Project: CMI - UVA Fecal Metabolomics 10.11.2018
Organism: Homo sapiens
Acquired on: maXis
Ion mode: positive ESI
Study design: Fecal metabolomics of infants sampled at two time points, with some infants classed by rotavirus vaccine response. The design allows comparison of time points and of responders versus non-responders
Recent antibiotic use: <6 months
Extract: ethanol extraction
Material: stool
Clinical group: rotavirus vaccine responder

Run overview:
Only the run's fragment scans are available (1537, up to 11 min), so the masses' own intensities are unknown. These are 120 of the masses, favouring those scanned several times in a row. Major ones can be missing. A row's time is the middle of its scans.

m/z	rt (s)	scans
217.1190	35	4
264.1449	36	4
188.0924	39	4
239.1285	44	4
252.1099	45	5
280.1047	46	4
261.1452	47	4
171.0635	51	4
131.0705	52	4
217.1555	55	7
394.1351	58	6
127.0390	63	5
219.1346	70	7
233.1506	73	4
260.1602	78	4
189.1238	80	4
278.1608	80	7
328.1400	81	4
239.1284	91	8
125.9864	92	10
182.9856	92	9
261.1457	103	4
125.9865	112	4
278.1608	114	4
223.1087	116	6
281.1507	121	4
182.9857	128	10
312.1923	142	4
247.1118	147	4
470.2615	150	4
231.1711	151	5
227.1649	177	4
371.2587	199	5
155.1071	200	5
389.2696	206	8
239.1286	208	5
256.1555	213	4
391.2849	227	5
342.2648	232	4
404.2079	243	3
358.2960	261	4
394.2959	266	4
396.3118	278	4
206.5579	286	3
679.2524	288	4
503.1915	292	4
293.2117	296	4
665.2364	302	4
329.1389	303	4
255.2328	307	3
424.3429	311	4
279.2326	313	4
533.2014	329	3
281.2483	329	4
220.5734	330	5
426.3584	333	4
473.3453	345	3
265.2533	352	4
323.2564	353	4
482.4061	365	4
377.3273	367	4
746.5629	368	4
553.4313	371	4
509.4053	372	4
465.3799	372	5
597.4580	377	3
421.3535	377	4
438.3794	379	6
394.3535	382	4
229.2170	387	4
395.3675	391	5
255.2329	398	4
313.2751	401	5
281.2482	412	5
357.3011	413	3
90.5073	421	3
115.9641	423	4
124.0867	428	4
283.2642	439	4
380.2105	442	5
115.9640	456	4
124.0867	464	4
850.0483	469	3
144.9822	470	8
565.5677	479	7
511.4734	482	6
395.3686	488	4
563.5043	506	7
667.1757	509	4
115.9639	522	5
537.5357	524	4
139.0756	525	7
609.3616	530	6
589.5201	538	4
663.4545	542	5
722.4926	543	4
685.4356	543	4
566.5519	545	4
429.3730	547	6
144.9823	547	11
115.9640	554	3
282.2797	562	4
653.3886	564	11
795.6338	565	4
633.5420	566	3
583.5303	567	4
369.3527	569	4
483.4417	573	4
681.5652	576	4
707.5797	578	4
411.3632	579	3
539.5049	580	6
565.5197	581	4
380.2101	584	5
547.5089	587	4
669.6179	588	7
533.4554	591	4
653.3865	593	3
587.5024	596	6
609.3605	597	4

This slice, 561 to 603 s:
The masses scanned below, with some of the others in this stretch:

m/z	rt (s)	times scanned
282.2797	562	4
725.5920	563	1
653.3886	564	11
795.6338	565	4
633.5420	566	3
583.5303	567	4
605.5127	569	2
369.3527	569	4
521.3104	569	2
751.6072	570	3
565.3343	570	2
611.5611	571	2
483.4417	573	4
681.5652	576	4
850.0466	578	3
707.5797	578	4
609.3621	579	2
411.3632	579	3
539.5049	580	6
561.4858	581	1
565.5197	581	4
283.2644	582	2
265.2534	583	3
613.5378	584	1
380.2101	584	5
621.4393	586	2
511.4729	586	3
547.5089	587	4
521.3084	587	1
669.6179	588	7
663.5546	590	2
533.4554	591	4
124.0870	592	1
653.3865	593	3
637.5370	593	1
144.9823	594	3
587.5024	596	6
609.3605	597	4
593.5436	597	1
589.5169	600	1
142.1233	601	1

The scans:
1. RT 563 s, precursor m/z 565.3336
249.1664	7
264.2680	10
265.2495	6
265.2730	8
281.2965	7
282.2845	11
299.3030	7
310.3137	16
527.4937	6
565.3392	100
No annotation.

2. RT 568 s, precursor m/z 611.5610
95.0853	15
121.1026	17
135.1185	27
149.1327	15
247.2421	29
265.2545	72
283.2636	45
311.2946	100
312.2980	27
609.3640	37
Best ion formula, uncertain: C38H75O5+. Another ion of the same compound would help confirm this. (p = 0.69)

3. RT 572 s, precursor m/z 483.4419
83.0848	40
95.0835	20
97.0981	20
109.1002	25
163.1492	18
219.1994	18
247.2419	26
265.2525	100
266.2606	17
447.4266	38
Peaks explained: 265.2525 C18H33O+, 247.2419 C18H31+, 83.0848 C6H11+. Composition C30H59O4+; not identified further. (p = 0.92)

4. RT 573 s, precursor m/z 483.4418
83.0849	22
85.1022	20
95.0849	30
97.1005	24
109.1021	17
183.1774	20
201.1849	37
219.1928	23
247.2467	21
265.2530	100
Assigned product ions: 265.2530 C18H33O+, 201.1849 C12H25O2+, 95.0849 C7H11+. C30H59O4+; most likely C30H58O4 as [M+H]+. No structure assigned. (p = 0.97).
Candidates for C30H58O4 [M+H]+, with the chance of each: 0.16 10-dodecanoyloxyoctadecanoic acid, CCCCCCCCCCCC(=O)OC(CCCCCCCC)CCCCCCCCC(=O)O | 0.08 12-dodecanoyloxyoctadecanoic acid, CCCCCCCCCCCC(=O)OC(CCCCCC)CCCCCCCCCCC(=O)O | 0.04 11-dodecanoyloxyoctadecanoic acid, CCCCCCCCCCCC(=O)OC(CCCCCCC)CCCCCCCCCC(=O)O | 0.04 FAHFA 30:0, CCCCCCCCCCCC(=O)OC(CCCCCCCCC)CCCCCCCC(=O)O | 0.03 13-dodecanoyloxyoctadecanoic acid, CCCCCCCCCCCC(=O)OC(CCCCC)CCCCCCCCCCCC(=O)O | 0.65 other

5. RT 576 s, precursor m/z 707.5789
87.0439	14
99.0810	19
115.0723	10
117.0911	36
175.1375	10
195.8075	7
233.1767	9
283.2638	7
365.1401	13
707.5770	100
Small ions: 117.0911 C6H13O2+, 99.0810 C6H11O+, 87.0439 C4H7O2+.

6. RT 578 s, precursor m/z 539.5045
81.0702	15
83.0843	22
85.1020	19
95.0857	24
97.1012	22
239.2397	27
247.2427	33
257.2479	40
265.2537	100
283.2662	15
Peaks explained: 265.2537 C18H33O+, 257.2479 C16H33O2+, 247.2427 C18H31+. Composition C34H67O4+; not identified further. (p = 1.00)

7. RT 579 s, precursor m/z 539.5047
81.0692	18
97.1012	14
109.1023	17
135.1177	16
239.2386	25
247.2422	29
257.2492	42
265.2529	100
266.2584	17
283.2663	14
Composition C34H67O4+; not identified further. (p = 1.00)

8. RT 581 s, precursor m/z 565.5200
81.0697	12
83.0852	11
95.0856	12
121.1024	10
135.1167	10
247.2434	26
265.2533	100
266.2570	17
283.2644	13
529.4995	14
Peaks explained: 529.4995 C36H65O2+, 265.2533 C18H33O+, 95.0856 C7H11+, 81.0697 C6H9+. Composition C36H69O4+; not identified further. (p = 1.00) Likely class: Fatty Acyls.

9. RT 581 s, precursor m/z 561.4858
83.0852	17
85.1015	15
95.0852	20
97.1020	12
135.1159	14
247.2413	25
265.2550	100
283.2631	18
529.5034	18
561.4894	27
Best ion formula, uncertain: C34H66NaO4+. Another ion of the same compound would help confirm this.

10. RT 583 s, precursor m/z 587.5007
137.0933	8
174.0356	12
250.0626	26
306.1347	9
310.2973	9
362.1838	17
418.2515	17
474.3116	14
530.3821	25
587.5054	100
Unknown.

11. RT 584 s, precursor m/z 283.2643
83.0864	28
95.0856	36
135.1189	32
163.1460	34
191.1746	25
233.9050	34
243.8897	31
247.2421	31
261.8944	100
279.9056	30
Peaks explained: 247.2421 C18H31+, 95.0856 C7H11+, 83.0864 C6H11+. Best ion formula, uncertain: C18H35O2+. Much of the strong signal is not assigned to this ion.

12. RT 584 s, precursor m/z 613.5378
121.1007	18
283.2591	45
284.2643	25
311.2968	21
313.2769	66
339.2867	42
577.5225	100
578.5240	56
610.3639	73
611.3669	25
Unknown.

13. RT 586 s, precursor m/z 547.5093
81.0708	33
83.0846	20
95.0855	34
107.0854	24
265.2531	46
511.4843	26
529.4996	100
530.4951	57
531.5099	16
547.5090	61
Peaks explained: 529.4996 C36H65O2+, 265.2531 C18H33O+, 95.0855 C7H11+, 81.0708 C6H9+. Composition C36H67O3+; not identified further. (p = 0.90)

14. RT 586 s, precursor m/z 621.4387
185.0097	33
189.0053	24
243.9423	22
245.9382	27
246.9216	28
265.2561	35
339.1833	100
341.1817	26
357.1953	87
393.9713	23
No annotation.

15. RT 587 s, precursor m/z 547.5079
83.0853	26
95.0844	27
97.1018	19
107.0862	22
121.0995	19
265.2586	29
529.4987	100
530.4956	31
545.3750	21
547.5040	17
Best ion formula, uncertain: C36H67O3+. This scan alone may not settle the call. (p = 0.79)

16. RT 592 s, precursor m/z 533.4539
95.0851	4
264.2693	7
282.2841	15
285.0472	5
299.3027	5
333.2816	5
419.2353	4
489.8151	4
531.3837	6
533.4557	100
Best ion formula, uncertain: C29H61N2O6+. This scan alone may not settle the call.

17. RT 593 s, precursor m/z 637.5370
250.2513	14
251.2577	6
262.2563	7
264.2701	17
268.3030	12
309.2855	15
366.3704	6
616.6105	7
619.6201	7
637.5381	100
Unassigned.

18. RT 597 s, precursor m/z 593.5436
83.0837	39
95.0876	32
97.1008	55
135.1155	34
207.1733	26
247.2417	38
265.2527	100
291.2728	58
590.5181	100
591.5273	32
Small ions: 97.1008 C7H13+.

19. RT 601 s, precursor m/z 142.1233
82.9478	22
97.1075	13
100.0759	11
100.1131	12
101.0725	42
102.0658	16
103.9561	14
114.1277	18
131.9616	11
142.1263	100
Losses from the precursor: CO to 114.1277, C2H2O to 100.1131, C3H6 to 100.0759. Small ions: 114.1277 C7H16N+, 100.0759 C5H10NO+.

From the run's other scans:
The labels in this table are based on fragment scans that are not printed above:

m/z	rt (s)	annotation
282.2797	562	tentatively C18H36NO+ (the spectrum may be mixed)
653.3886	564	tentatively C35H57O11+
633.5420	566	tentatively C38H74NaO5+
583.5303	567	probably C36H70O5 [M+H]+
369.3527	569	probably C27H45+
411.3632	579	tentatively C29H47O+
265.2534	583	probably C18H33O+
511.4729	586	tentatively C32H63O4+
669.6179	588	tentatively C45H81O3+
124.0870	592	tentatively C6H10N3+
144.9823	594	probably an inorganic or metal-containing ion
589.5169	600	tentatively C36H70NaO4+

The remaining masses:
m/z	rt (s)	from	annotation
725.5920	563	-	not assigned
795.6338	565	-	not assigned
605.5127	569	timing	probably [M+Na]+ of the molecule that gives 583.5303 (C36H70O5)
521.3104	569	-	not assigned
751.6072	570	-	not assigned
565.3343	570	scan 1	not assigned
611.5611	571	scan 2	tentatively C38H75O5+
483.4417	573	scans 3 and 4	probably C30H58O4 [M+H]+
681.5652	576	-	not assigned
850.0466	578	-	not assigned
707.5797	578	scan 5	not assigned
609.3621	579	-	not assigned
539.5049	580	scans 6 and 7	C34H67O4+
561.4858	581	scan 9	tentatively C34H66NaO4+
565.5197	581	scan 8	C36H69O4+
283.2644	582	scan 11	tentatively C18H35O2+ (the spectrum may be mixed)
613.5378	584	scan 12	not assigned
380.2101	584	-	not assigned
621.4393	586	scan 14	not assigned
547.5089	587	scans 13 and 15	C36H67O3+
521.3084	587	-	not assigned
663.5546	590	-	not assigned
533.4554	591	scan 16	tentatively C29H61N2O6+
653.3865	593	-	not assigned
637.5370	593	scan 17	not assigned
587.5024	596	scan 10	not assigned
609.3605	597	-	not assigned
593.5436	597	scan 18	not assigned
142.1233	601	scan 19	not assigned

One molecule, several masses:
- At 567 s, 2 masses probably come from one molecule, C36H70O5: 583.5303 [M+H]+ and 605.5127 [M+Na]+.